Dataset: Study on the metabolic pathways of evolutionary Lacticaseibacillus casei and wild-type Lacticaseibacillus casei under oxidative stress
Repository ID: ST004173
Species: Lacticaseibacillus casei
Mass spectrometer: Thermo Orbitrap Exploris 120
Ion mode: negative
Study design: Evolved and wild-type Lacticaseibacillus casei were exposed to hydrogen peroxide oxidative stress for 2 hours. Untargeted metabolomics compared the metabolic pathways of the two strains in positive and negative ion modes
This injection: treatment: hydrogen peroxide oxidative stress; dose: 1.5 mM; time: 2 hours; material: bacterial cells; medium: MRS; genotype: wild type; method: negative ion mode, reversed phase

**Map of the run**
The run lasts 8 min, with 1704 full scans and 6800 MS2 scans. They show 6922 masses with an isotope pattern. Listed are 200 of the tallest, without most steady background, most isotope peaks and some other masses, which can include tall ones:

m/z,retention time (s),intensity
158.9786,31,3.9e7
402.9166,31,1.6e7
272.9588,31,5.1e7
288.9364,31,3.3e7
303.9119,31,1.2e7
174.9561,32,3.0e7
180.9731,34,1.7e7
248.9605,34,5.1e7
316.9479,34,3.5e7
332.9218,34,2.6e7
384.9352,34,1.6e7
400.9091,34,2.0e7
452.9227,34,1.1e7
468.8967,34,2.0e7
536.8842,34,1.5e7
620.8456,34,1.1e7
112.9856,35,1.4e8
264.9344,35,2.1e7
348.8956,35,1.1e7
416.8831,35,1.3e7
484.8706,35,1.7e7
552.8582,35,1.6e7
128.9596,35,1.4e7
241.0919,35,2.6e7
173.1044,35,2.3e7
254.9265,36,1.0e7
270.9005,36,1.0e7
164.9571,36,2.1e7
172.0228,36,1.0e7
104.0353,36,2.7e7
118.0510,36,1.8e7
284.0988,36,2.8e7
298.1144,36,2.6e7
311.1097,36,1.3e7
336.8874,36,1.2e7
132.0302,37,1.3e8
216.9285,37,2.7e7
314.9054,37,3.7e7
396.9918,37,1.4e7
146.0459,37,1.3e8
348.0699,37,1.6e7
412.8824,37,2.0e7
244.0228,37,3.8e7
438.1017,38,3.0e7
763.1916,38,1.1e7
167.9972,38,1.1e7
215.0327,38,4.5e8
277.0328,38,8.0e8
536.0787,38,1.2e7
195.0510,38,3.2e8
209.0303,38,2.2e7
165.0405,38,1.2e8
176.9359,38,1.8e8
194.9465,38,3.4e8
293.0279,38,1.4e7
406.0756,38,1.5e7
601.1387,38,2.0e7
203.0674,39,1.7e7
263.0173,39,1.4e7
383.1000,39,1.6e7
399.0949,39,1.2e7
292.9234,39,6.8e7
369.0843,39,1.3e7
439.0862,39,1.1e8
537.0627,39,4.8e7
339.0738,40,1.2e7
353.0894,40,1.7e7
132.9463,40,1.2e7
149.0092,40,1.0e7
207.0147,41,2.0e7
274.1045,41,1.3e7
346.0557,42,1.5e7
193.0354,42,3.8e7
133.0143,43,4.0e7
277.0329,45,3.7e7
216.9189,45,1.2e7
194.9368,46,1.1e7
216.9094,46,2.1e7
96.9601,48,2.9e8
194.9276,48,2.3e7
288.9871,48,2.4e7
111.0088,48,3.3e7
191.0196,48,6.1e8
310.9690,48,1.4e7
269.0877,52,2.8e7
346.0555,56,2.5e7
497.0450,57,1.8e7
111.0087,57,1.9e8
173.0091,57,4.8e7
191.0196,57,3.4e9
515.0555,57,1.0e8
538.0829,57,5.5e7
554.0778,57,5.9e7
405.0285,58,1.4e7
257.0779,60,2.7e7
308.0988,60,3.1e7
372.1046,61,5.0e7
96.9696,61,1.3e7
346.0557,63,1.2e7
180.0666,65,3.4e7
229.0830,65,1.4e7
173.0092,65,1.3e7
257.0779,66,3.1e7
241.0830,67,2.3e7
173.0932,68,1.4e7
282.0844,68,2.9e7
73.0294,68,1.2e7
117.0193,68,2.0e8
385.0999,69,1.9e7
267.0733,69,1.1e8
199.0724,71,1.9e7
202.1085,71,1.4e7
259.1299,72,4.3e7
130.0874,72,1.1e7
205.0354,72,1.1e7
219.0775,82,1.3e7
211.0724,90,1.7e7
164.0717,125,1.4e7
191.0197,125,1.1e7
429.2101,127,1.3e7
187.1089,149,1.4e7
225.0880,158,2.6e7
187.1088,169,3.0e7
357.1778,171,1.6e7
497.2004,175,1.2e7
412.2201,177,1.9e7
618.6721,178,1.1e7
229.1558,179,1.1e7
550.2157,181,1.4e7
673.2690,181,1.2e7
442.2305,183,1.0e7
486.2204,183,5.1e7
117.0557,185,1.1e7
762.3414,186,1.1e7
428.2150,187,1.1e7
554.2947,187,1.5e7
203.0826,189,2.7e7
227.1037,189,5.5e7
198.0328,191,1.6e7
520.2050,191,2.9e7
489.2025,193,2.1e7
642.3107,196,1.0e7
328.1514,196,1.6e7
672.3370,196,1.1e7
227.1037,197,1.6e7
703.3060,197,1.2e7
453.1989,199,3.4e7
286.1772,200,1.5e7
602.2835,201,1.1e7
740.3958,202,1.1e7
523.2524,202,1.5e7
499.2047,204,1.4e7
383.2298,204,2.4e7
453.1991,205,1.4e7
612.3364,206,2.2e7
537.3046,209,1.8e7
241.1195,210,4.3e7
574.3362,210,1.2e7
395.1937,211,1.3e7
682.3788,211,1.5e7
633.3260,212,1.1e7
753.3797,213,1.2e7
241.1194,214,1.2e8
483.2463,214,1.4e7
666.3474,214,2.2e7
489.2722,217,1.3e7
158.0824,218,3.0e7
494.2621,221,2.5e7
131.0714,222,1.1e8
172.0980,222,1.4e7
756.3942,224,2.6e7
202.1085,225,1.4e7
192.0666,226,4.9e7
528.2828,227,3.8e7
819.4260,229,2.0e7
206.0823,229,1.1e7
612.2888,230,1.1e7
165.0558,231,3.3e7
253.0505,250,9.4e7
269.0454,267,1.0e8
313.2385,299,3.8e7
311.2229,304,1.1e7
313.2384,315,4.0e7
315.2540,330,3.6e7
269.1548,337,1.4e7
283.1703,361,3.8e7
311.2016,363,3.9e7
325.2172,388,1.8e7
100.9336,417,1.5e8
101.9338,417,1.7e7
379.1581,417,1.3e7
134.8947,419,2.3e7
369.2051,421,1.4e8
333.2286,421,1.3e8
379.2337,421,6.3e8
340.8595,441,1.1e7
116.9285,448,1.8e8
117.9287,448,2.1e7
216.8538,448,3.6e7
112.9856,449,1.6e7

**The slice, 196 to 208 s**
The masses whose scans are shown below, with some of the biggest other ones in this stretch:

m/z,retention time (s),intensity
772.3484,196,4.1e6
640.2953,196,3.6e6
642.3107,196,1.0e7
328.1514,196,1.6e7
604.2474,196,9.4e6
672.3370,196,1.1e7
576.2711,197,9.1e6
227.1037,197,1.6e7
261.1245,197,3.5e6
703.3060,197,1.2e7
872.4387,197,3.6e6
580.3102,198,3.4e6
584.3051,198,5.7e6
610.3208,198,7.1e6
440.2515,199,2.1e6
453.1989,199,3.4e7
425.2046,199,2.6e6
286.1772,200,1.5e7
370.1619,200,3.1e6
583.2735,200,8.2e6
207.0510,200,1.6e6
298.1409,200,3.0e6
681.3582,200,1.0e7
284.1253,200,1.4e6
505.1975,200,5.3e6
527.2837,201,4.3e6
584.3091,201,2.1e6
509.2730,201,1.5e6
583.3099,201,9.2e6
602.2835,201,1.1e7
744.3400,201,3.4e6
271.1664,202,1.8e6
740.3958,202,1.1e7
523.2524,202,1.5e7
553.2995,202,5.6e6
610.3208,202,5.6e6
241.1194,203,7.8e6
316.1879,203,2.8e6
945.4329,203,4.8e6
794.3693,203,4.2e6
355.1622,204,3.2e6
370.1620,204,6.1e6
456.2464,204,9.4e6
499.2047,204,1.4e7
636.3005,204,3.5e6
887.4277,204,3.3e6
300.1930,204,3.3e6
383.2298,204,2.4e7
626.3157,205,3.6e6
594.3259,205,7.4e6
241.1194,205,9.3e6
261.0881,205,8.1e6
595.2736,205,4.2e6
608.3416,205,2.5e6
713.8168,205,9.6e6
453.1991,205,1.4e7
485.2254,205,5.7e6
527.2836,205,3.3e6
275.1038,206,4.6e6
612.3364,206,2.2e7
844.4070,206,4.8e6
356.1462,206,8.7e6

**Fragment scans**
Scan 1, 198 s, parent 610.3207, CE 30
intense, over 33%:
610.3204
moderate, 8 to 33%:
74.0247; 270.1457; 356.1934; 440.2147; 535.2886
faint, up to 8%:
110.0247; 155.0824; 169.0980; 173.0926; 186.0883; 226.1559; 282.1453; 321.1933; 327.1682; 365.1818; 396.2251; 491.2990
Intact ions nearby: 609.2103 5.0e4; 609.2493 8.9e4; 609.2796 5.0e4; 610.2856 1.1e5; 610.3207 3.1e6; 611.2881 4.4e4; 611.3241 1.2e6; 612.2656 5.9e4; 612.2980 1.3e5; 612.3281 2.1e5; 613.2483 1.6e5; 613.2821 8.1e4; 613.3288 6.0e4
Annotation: Ion C27H44N7O9-, likely [M-H]- of C27H45N7O9; structure open. Confidence 0.94.
Annotated peaks:
  74.0247 C2H4NO2-
  110.0247 C5H4NO2-
  155.0824 C7H11N2O2-
  169.0980 C8H13N2O2-
  173.0926 C7H13N2O3-
  186.0883 C7H12N3O3-
  226.1559 C11H20N3O2-
  270.1457 C12H20N3O4-
  282.1453 C13H20N3O4-
  321.1933 C16H25N4O3-
  327.1682 C14H23N4O5-
  365.1818 C16H29O9-
  396.2251 C18H30N5O5-
  440.2147 C19H30N5O7- (C8H14N2O2 lost)
  491.2990 C24H39N6O5- (C3H5NO4 lost)
  535.2886 C25H39N6O7- (C2H5NO2 lost)
  610.3204 precursor

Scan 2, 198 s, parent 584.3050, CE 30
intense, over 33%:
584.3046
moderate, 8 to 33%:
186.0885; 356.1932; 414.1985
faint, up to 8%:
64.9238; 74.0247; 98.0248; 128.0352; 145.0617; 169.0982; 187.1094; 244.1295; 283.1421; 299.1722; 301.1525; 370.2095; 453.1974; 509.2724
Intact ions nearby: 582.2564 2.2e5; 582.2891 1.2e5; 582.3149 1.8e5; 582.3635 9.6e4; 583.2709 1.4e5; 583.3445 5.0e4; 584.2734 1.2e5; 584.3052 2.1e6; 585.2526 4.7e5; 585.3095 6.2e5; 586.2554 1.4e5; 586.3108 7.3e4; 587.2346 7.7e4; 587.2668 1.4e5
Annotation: Ion C25H42N7O9-, likely [M-H]- of C25H43N7O9; structure open. Confidence 0.96.
Annotated peaks:
  74.0247 C2H4NO2-
  98.0248 C4H4NO2-
  128.0352 C5H6NO3-
  145.0617 C5H9N2O3-
  169.0982 C8H13N2O2-
  186.0885 C7H12N3O3-
  187.1094 C8H15N2O3-
  244.1295 C10H18N3O4-
  299.1722 C13H23N4O4-
  301.1525 C12H21N4O5-
  370.2095 C16H28N5O5-
  414.1985 C17H28N5O7- (C8H14N2O2 lost)
  453.1974 C18H27N7O7-•
  509.2724 C23H37N6O7- (C2H5NO2 lost)
  584.3046 precursor

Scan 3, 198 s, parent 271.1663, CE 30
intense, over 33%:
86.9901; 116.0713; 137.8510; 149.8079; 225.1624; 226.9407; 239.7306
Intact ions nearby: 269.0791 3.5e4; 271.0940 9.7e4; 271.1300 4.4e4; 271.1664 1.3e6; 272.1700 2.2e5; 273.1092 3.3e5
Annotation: Best ion formula, uncertain: C13H23N2O4-. This scan alone may not settle the call. Some main peaks are unassigned, so the spectrum may be mixed.

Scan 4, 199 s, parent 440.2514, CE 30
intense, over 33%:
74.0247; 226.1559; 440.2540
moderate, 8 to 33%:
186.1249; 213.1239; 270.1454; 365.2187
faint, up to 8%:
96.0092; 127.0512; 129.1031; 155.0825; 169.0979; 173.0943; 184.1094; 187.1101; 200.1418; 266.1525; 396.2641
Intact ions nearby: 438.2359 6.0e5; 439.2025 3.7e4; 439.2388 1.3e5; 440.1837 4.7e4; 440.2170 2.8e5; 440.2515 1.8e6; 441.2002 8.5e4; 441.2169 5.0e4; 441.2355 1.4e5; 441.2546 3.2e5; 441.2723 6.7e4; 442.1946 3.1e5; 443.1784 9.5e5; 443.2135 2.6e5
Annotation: Tentatively CCC(C)C(N)C(=O)N1CCCC1C(=O)NCC(=O)NC(C(=O)NCC(=O)O)C(C)C or a related isomer (C20H35N5O6, [M-H]-). Confidence 0.51.
Annotated peaks:
  74.0247 C2H4NO2-
  96.0092 C4H2NO2-
  127.0512 C5H7N2O2-
  129.1031 C6H13N2O-
  155.0825 C7H11N2O2-
  169.0979 C8H13N2O2-
  184.1094 C8H14N3O2-
  186.1249 C8H16N3O2-
  213.1239 C10H17N2O3-
  226.1559 C11H20N3O2-
  270.1454 C12H20N3O4- (C8H14N2O2 lost)
  365.2187 C18H29N4O4- (C2H5NO2 lost)
  440.2540 precursor

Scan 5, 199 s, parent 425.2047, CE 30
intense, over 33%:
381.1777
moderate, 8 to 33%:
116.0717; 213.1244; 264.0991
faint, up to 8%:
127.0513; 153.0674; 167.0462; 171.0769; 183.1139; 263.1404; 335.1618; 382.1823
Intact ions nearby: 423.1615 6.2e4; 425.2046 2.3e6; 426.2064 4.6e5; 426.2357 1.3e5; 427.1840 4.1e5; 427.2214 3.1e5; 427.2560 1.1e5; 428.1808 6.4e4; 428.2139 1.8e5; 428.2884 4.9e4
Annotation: Ion C19H29N4O7-, likely [M-H]- of C19H30N4O7; structure open. Confidence 0.98.
Possible structures for C19H30N4O7 [M-H]- (probability):
  20% CC(C)C(NC(=O)C1CCCN1C(=O)C(NC(=O)C1CCC(=O)N1)C(C)O)C(=O)O (in silico)
  80% not listed
Annotated peaks:
  116.0717 C5H10NO2-
  127.0513 C5H7N2O2-
  167.0462 C7H7N2O3-
  183.1139 C9H15N2O2-
  213.1244 C10H17N2O3-
  263.1404 C14H19N2O3- (C5H10N2O4 lost)
  264.0991 C12H14N3O4- (C7H15NO3 lost)
  381.1777 C17H25N4O6- (C2H4O lost)

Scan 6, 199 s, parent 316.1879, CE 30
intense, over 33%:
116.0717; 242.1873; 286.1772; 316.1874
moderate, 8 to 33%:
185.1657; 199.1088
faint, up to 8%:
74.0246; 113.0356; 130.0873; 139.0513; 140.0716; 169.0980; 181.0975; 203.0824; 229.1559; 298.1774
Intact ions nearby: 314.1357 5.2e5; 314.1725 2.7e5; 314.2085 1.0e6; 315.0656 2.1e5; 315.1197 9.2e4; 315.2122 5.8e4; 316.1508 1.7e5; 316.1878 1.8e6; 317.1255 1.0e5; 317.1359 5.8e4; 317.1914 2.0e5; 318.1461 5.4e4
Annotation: Ion C14H26N3O5-, likely [M-H]- of C14H27N3O5; structure open. Confidence 0.92.
Annotated peaks:
  116.0717 C5H10NO2-
  169.0980 C8H13N2O2- (C6H13NO3 lost)
  185.1657 C10H21N2O- (C4H5NO4 lost)
  199.1088 C9H15N2O3- (C5H11NO2 lost)
  203.0824 C11H11N2O2-
  242.1873 C12H24N3O2- (C2H2O3 lost)
  286.1772 C13H24N3O4- (CH2O lost)
  298.1774 C14H24N3O4- (H2O lost)
  316.1874 precursor

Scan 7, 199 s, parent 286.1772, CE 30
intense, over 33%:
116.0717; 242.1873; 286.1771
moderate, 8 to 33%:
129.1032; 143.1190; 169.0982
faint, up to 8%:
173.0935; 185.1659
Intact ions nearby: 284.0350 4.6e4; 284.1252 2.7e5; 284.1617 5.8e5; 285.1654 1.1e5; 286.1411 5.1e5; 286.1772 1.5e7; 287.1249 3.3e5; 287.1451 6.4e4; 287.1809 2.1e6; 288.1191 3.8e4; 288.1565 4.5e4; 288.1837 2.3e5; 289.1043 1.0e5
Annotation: The ion is C13H24N3O4-. May be an in-source fragment. Confidence 1.00.
Annotated peaks:
  116.0717 C5H10NO2- (C8H14N2O2 lost)
  129.1032 C6H13N2O- (C7H11NO3 lost)
  143.1190 C7H15N2O- (C6H9NO3 lost)
  169.0982 C8H13N2O2- (C5H11NO2 lost)
  185.1659 C10H21N2O- (C3H3NO3 lost)
  242.1873 C12H24N3O2- (CO2 lost)
  286.1771 precursor

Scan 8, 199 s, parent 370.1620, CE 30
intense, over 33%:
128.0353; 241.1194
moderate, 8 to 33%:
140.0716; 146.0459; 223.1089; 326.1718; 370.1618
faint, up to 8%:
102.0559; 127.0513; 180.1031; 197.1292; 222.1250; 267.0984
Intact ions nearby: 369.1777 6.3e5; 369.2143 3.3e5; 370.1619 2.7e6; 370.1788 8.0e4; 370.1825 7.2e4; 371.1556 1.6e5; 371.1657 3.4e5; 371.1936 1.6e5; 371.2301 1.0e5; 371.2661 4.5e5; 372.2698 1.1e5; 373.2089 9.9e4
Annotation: The ion is C16H24N3O7-. Confidence 1.00. Likely class: Polypeptides.
Annotated peaks:
  102.0559 C4H8NO2-
  128.0353 C5H6NO3-
  140.0716 C7H10NO2-
  146.0459 C5H8NO4-
  223.1089 C11H15N2O3- (C5H9NO4 lost)
  241.1194 C11H17N2O4- (C5H7NO3 lost)
  326.1718 C15H24N3O5- (CO2 lost)
  370.1618 precursor

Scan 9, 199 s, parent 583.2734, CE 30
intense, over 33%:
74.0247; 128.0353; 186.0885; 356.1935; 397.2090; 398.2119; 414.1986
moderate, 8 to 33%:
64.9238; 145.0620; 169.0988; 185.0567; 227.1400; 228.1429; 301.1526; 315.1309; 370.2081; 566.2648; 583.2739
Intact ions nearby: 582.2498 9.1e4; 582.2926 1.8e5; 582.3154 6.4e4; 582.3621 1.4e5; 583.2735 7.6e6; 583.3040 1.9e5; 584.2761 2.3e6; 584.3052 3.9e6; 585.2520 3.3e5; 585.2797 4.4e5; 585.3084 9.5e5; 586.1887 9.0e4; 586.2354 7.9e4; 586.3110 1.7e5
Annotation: Ion C25H39N6O10-, likely [M-H]- of C25H40N6O10; structure open. This scan alone may not settle the call. Confidence 0.92.
Annotated peaks:
  74.0247 C2H4NO2-
  128.0353 C5H6NO3-
  145.0620 C5H9N2O3-
  169.0988 C8H13N2O2-
  185.0567 C7H9N2O4-
  186.0885 C7H12N3O3-
  227.1400 C11H19N2O3-
  301.1526 C12H21N4O5-
  315.1309 C12H19N4O6-
  370.2081 C15H32NO9-
  414.1986 C17H28N5O7- (C8H11NO3 lost)
  583.2739 precursor

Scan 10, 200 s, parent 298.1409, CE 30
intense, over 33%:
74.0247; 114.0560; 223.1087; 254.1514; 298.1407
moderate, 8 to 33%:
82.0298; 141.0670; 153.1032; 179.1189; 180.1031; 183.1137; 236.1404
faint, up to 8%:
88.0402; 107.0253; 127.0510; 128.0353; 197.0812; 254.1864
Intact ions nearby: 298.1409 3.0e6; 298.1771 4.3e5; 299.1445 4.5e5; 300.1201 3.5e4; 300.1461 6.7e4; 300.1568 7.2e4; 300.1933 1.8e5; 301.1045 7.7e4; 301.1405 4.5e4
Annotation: The ion is C13H20N3O5-. May be an in-source fragment. Confidence 1.00.
Annotated peaks:
  74.0247 C2H4NO2-
  82.0298 C4H4NO-
  88.0402 C3H6NO2-
  114.0560 C5H8NO2- (C8H12N2O3 lost)
  127.0510 C5H7N2O2- (C8H13NO3 lost)
  141.0670 C6H9N2O2- (C7H11NO3 lost)
  153.1032 C8H13N2O- (C5H7NO4 lost)
  179.1189 C10H15N2O- (C3H5NO4 lost)
  180.1031 C10H14NO2- (C3H6N2O3 lost)
  183.1137 C9H15N2O2- (C4H5NO3 lost)
  197.0812 C10H13O4- (C3H7N3O lost)
  223.1087 C11H15N2O3- (C2H5NO2 lost)
  236.1404 C12H18N3O2- (CH2O3 lost)
  254.1514 C12H20N3O3- (CO2 lost)
  298.1407 precursor

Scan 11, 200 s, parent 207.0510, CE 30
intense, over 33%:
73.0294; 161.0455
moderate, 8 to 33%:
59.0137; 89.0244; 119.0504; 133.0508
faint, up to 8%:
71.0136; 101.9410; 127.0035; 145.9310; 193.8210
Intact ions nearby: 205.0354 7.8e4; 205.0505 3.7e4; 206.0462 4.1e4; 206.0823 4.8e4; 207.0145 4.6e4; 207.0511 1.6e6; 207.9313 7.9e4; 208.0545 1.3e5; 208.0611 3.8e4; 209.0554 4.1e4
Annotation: The ion is C7H11O7-. Confidence 1.00.
Annotated peaks:
  59.0137 C2H3O2- (C5H8O5 lost)
  71.0136 C3H3O2- (C4H8O5 lost)
  73.0294 C3H5O2- (C4H6O5 lost)
  89.0244 C3H5O3- (C4H6O4 lost)
  127.0035 C5H3O4-
  133.0508 C5H9O4- (C2H2O3 lost)
  161.0455 C6H9O5- (CH2O2 lost)

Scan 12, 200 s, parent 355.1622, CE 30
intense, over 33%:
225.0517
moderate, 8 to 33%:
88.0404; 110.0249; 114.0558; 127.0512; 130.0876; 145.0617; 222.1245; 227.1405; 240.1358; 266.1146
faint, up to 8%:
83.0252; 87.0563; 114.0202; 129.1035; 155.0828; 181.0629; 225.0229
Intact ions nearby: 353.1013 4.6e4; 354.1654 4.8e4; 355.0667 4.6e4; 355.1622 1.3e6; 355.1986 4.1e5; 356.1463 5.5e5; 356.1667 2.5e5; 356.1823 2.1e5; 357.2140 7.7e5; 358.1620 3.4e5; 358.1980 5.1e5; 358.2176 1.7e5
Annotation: The ion is C15H23N4O6-. Confidence 0.94.
Annotated peaks:
  83.0252 C3H3N2O-
  87.0563 C3H7N2O-
  88.0404 C3H6NO2-
  110.0249 C5H4NO2-
  114.0202 C4H4NO3-
  114.0558 C5H8NO2-
  127.0512 C5H7N2O2-
  129.1035 C6H13N2O-
  130.0876 C6H12NO2-
  145.0617 C5H9N2O3-
  222.1245 C11H16N3O2- (C4H7NO4 lost)
  225.0517 C9H9N2O5- (C6H14N2O lost)
  227.1405 C11H19N2O3- (C4H4N2O3 lost)
  240.1358 C11H18N3O3- (C4H5NO3 lost)
  266.1146 C12H16N3O4- (C3H7NO2 lost)

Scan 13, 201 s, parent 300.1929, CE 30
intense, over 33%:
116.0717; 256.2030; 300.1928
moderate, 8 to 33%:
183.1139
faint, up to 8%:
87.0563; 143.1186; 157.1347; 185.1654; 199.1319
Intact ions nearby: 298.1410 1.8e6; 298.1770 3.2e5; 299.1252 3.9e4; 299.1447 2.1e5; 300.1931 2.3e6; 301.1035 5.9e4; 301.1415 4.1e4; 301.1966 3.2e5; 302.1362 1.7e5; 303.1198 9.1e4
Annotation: The ion is C14H26N3O4-. Confidence 1.00.
Annotated peaks:
  116.0717 C5H10NO2- (C9H16N2O2 lost)
  183.1139 C9H15N2O2- (C5H11NO2 lost)
  185.1654 C10H21N2O- (C4H5NO3 lost)
  256.2030 C13H26N3O2- (CO2 lost)
  300.1928 precursor

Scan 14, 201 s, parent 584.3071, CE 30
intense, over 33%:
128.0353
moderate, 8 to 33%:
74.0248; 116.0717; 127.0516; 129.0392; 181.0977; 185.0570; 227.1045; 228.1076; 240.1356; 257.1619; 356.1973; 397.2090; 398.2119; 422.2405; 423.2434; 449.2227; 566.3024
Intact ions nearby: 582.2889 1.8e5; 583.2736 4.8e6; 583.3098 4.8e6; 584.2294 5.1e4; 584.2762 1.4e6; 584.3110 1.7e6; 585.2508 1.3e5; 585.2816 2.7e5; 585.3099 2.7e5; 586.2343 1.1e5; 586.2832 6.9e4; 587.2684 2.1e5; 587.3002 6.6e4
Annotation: Ion C25H42N7O9-, likely [M-H]- of C25H43N7O9; structure open. This scan alone may not settle the call. Confidence 0.87.
Annotated peaks:
  74.0248 C2H4NO2-
  116.0717 C5H10NO2-
  127.0516 C5H7N2O2-
  128.0353 C5H6NO3-
  181.0977 C9H13N2O2-
  185.0570 C7H9N2O4-
  240.1356 C11H18N3O3-
  257.1619 C11H21N4O3-
  356.1973 C20H26N3O3-
  397.2090 C18H29N4O6- (C7H13N3O3 lost)
  449.2227 C16H31N7O8-•

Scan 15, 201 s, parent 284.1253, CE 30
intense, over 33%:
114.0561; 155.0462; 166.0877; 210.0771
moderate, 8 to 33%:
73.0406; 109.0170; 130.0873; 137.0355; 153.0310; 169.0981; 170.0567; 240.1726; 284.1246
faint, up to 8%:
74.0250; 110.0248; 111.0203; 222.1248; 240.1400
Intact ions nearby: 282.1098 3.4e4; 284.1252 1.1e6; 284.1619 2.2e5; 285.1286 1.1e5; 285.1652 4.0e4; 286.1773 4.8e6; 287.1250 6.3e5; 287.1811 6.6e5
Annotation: Best ion formula, uncertain: C12H18N3O5-. May be an in-source fragment. Confidence 0.51.
Annotated peaks:
  73.0406 C2H5N2O-
  74.0250 C2H4NO2-
  109.0170 C5H3NO2-•
  110.0248 C5H4NO2- (C7H14N2O3 lost)
  114.0561 C5H8NO2- (C7H10N2O3 lost)
  130.0873 C6H12NO2- (C6H6N2O3 lost)
  137.0355 C6H5N2O2- (C6H13NO3 lost)
  153.0310 C6H5N2O3- (C6H13NO2 lost)
  155.0462 C6H7N2O3- (C6H11NO2 lost)
  166.0877 C9H12NO2- (C3H6N2O3 lost)
  169.0981 C8H13N2O2- (C4H5NO3 lost)
  170.0567 C6H8N3O3- (C6H10O2 lost)
  210.0771 C10H12NO4- (C2H6N2O lost)
  222.1248 C11H16N3O2- (CH2O3 lost)
  284.1246 precursor

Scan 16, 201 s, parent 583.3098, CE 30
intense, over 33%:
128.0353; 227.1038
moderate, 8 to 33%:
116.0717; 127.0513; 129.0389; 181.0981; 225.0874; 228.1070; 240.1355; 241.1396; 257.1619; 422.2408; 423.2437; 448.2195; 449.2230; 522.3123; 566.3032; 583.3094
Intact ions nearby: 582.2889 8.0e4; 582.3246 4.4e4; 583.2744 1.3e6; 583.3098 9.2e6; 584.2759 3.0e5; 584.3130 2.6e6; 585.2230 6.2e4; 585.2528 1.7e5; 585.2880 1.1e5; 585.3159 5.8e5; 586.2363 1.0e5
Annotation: Ion C26H43N6O9-, likely [M-H]- of C26H44N6O9; structure open. Confidence 1.00.
Annotated peaks:
  116.0717 C5H10NO2-
  127.0513 C5H7N2O2-
  128.0353 C5H6NO3-
  181.0981 C9H13N2O2-
  225.0874 C10H13N2O4-
  227.1038 C10H15N2O4-
  240.1355 C11H18N3O3-
  257.1619 C11H21N4O3-
  422.2408 C20H32N5O5- (C6H11NO4 lost)
  448.2195 C21H30N5O6- (C5H13NO3 lost)
  583.3094 precursor

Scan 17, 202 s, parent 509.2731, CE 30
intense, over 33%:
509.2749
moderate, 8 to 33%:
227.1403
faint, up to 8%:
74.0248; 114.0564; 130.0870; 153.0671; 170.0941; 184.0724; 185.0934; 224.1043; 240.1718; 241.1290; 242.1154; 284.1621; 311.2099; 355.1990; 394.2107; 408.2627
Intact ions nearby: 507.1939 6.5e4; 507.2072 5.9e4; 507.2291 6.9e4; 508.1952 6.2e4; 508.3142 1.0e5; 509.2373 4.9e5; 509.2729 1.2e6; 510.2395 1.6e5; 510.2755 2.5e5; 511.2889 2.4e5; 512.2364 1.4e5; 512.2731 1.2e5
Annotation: The ion is C23H37N6O7-. This ion alone may not settle the call. Confidence 0.92.
Annotated peaks:
  74.0248 C2H4NO2-
  114.0564 C5H8NO2-
  130.0870 C6H12NO2-
  153.0671 C7H9N2O2-
  170.0941 C7H12N3O2-
  184.0724 C7H10N3O3-
  185.0934 C8H13N2O3-
  224.1043 C10H14N3O3-
  227.1403 C11H19N2O3-
  240.1718 C12H22N3O2-
  241.1290 C9H21O7-
  242.1154 C10H16N3O4-
  284.1621 C13H22N3O4-
  311.2099 C17H29NO4-•
  355.1990 C16H27N4O5- (C7H10N2O2 lost)
  509.2749 precursor

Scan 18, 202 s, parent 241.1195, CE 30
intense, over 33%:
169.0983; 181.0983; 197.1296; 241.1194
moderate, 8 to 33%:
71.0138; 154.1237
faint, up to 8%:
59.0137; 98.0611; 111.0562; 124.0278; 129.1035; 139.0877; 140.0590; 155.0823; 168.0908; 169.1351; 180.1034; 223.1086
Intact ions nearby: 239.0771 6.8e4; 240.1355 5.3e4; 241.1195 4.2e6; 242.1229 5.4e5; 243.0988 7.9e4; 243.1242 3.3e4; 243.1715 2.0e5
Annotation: The ion is C11H17N2O4-. May be an in-source fragment. Confidence 1.00.
Annotated peaks:
  59.0137 C2H3O2- (C9H14N2O2 lost)
  71.0138 C3H3O2- (C8H14N2O2 lost)
  129.1035 C6H13N2O- (C5H4O3 lost)
  139.0877 C7H11N2O- (C4H6O3 lost)
  154.1237 C9H16NO- (C2HNO3 lost)
  169.0983 C8H13N2O2- (C3H4O2 lost)
  181.0983 C9H13N2O2- (C2H4O2 lost)
  197.1296 C10H17N2O2- (CO2 lost)
  223.1086 C11H15N2O3- (H2O lost)
  241.1194 precursor

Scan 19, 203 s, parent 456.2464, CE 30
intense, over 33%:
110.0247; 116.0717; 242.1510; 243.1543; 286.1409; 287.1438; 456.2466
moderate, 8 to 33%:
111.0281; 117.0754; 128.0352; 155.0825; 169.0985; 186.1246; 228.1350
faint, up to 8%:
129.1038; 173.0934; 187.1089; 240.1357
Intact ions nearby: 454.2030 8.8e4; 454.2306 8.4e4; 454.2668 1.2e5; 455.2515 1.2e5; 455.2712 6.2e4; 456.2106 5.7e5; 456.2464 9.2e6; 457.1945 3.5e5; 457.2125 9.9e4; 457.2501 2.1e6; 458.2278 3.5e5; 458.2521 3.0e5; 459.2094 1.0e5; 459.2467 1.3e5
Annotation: Ion C20H34N5O7-, likely [M-H]- of C20H35N5O7; structure open. Confidence 0.98. Likely class: Carboxylic acids and derivatives.
Annotated peaks:
  110.0247 C5H4NO2-
  116.0717 C5H10NO2-
  128.0352 C5H6NO3-
  129.1038 C6H13N2O-
  155.0825 C7H11N2O2-
  169.0985 C8H13N2O2-
  173.0934 C7H13N2O3-
  186.1246 C8H16N3O2-
  187.1089 C8H15N2O3-
  228.1350 C10H18N3O3-
  240.1357 C11H18N3O3-
  242.1510 C11H20N3O3-
  286.1409 C12H20N3O5- (C8H14N2O2 lost)
  456.2466 precursor

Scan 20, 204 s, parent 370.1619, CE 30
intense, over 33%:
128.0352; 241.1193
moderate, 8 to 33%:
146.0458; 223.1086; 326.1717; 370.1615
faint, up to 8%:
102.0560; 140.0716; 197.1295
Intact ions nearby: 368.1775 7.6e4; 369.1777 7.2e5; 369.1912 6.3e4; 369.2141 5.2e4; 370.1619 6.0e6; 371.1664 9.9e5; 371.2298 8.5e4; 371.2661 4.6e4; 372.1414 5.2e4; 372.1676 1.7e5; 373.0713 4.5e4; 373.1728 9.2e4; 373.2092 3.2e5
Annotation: The ion is C16H24N3O7-. Confidence 1.00.
Annotated peaks:
  102.0560 C4H8NO2-
  128.0352 C5H6NO3-
  140.0716 C7H10NO2-
  146.0458 C5H8NO4-
  223.1086 C11H15N2O3- (C5H9NO4 lost)
  241.1193 C11H17N2O4- (C5H7NO3 lost)
  326.1717 C15H24N3O5- (CO2 lost)
  370.1615 precursor

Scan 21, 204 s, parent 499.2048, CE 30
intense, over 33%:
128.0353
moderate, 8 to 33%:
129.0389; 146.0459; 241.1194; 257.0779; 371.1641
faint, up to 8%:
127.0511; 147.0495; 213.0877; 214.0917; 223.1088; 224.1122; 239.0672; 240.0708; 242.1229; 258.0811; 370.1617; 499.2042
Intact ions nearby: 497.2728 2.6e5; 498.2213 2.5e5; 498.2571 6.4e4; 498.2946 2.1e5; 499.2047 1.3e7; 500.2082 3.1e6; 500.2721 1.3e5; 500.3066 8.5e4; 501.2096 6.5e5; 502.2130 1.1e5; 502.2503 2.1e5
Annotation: Ion C21H31N4O10-, likely [M-H]- of C21H32N4O10; structure open. Confidence 0.87.
Possible structures for C21H32N4O10 [M-H]- (probability):
  9% CCC(C)C(NC(=O)C1CCC(=O)N1)C(=O)NC(CCC(=O)O)C(=O)NC(CCC(=O)O)C(=O)O (in silico)
  8% CC(C)CC(NC(=O)C1CCC(=O)N1)C(=O)NC(CCC(=O)O)C(=O)NC(CCC(=O)O)C(=O)O (in silico)
  83% not listed
Annotated peaks:
  128.0353 C5H6NO3-
  146.0459 C5H8NO4-
  213.0877 C9H13N2O4-
  223.1088 C11H15N2O3-
  239.0672 C10H11N2O5-
  241.1194 C11H17N2O4-
  257.0779 C10H13N2O6-
  370.1617 C16H24N3O7- (C5H7NO3 lost)
  499.2042 precursor

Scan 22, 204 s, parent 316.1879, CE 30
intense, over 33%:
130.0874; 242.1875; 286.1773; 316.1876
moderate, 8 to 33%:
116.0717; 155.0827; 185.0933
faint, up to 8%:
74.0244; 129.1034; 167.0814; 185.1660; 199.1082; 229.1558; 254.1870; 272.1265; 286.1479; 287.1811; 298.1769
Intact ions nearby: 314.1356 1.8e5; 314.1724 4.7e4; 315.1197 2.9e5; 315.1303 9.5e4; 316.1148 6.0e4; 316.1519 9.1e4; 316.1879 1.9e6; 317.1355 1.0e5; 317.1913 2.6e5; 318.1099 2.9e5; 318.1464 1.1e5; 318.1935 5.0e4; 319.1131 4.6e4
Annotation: Tentatively Ser-Val-Leu, CC(C)CC(NC(=O)C(NC(=O)C(N)CO)C(C)C)C(=O)O or a related isomer (C14H27N3O5, [M-H]-). Confidence 0.51.
Annotated peaks:
  116.0717 C5H10NO2-
  130.0874 C6H12NO2- (C8H14N2O3 lost)
  155.0827 C7H11N2O2- (C7H15NO3 lost)
  185.0933 C8H13N2O3- (C6H13NO2 lost)
  185.1660 C10H21N2O- (C4H5NO4 lost)
  199.1082 C9H15N2O3- (C5H11NO2 lost)
  242.1875 C12H24N3O2- (C2H2O3 lost)
  286.1773 C13H24N3O4- (CH2O lost)
  298.1769 C14H24N3O4- (H2O lost)
  316.1876 precursor

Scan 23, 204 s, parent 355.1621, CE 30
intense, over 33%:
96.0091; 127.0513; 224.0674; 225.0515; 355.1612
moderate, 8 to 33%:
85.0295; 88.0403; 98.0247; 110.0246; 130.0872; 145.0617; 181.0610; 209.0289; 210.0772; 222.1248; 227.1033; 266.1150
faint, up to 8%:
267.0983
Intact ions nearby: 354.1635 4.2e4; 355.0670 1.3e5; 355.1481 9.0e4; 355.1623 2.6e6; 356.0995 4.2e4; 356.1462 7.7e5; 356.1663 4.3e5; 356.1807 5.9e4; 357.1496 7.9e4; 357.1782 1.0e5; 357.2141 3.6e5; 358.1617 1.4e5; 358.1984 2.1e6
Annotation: The ion is C15H23N4O6-. This scan alone may not settle the call. Confidence 0.98.
Annotated peaks:
  85.0295 C4H5O2-
  88.0403 C3H6NO2-
  96.0091 C4H2NO2-
  98.0247 C4H4NO2-
  110.0246 C5H4NO2-
  127.0513 C5H7N2O2-
  130.0872 C6H12NO2-
  145.0617 C5H9N2O3-
  181.0610 C8H9N2O3- (C7H14N2O3 lost)
  210.0772 C10H12NO4- (C5H11N3O2 lost)
  222.1248 C11H16N3O2- (C4H7NO4 lost)
  224.0674 C9H10N3O4- (C6H13NO2 lost)
  225.0515 C9H9N2O5- (C6H14N2O lost)
  227.1033 C10H15N2O4- (C5H8N2O2 lost)
  266.1150 C12H16N3O4- (C3H7NO2 lost)
  267.0983 C12H15N2O5- (C3H8N2O lost)
  355.1612 precursor

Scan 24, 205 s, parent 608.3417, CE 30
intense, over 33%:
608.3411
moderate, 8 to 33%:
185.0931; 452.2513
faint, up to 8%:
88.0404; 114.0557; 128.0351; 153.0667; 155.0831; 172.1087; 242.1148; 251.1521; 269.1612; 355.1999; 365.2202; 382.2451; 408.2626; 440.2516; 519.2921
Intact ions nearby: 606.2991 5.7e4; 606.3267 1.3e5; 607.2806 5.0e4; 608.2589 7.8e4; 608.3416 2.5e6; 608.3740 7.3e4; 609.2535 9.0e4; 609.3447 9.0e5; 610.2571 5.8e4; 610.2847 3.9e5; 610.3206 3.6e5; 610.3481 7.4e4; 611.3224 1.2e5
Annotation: Ion C28H46N7O8-, likely [M-H]- of C28H47N7O8; structure open. Confidence 0.87. Likely class: Polypeptides.
Annotated peaks:
  88.0404 C3H6NO2-
  114.0557 C5H8NO2-
  128.0351 C5H6NO3-
  153.0667 C7H9N2O2-
  155.0831 C7H11N2O2-
  172.1087 C7H14N3O2-
  185.0931 C8H13N2O3-
  242.1148 C10H16N3O4-
  251.1521 C12H19N4O2-
  365.2202 C18H29N4O4-
  408.2626 C20H34N5O4-
  440.2516 C20H34N5O6- (C8H12N2O2 lost)
  452.2513 C21H34N5O6- (C7H12N2O2 lost)
  519.2921 C25H39N6O6- (C3H7NO2 lost)
  608.3411 precursor

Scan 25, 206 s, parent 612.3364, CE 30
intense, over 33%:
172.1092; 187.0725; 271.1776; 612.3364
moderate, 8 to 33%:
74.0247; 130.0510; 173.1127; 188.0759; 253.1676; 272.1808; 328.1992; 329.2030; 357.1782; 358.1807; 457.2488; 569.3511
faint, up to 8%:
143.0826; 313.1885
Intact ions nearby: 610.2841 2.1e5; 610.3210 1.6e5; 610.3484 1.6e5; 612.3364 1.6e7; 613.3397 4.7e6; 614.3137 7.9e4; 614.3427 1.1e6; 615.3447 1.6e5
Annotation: Best ion formula, uncertain: C27H46N7O9-. This ion alone may not settle the call. Confidence 0.79.
Annotated peaks:
  74.0247 C2H4NO2-
  130.0510 C5H8NO3-
  143.0826 C6H11N2O2-
  172.1092 C7H14N3O2-
  187.0725 C7H11N2O4-
  253.1676 C12H21N4O2-
  271.1776 C12H23N4O3-
  313.1885 C14H25N4O4-
  328.1992 C14H26N5O4-
  357.1782 C15H25N4O6-
  612.3364 precursor

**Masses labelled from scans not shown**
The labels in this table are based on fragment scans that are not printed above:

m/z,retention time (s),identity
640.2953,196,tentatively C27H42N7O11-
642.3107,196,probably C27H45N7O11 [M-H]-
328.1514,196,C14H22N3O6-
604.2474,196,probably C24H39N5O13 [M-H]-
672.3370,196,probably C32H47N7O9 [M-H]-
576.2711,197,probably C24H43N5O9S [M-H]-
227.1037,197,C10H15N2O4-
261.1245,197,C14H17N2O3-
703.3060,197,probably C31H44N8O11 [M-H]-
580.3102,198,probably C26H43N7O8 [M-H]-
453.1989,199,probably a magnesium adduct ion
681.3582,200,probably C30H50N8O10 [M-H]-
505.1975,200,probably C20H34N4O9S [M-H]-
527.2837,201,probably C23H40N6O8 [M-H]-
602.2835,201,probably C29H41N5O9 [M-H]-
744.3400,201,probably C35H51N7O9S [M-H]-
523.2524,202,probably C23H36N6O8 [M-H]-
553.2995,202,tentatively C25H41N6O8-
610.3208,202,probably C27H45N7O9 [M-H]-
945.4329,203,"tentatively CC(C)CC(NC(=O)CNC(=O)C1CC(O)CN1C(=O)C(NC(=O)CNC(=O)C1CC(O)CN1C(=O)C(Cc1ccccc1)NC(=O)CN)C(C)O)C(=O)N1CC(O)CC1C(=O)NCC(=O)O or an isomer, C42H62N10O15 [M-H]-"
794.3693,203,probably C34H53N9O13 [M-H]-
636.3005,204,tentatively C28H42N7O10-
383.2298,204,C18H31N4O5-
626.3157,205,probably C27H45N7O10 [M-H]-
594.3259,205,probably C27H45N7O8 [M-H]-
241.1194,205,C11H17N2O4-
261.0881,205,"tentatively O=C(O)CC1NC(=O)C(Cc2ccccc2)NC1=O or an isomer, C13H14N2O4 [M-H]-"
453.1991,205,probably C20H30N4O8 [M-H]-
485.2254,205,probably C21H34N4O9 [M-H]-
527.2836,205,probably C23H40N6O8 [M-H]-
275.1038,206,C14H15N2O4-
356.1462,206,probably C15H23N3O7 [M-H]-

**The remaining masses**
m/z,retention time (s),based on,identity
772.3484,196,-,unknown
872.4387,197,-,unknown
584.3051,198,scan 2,probably C25H43N7O9 [M-H]-
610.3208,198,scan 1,probably C27H45N7O9 [M-H]-
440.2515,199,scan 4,"tentatively CCC(C)C(N)C(=O)N1CCCC1C(=O)NCC(=O)NC(C(=O)NCC(=O)O)C(C)C or an isomer, C20H35N5O6 [M-H]-"
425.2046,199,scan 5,probably C19H30N4O7 [M-H]-
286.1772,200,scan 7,C13H24N3O4-
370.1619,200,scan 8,C16H24N3O7-
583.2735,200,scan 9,probably C25H40N6O10 [M-H]-
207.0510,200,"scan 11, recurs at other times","C7H11O7- (perhaps background, or a peak's tail)"
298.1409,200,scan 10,C13H20N3O5-
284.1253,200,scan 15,tentatively C12H18N3O5-
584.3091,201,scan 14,probably C25H43N7O9 [M-H]-
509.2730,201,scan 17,probably C23H37N6O7-
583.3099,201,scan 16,probably C26H44N6O9 [M-H]-
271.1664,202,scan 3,tentatively C13H23N2O4- (the spectrum may be mixed)
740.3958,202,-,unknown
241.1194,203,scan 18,C11H17N2O4-
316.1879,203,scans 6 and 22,"tentatively Ser-Val-Leu or an isomer, C14H27N3O5 [M-H]-"
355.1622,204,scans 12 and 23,C15H23N4O6-
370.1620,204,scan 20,C16H24N3O7-
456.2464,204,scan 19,probably C20H35N5O7 [M-H]-
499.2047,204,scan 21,probably C21H32N4O10 [M-H]-
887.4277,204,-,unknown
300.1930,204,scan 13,C14H26N3O4-
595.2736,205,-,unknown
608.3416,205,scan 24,probably C28H47N7O8 [M-H]-
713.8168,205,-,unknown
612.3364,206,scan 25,tentatively C27H46N7O9-
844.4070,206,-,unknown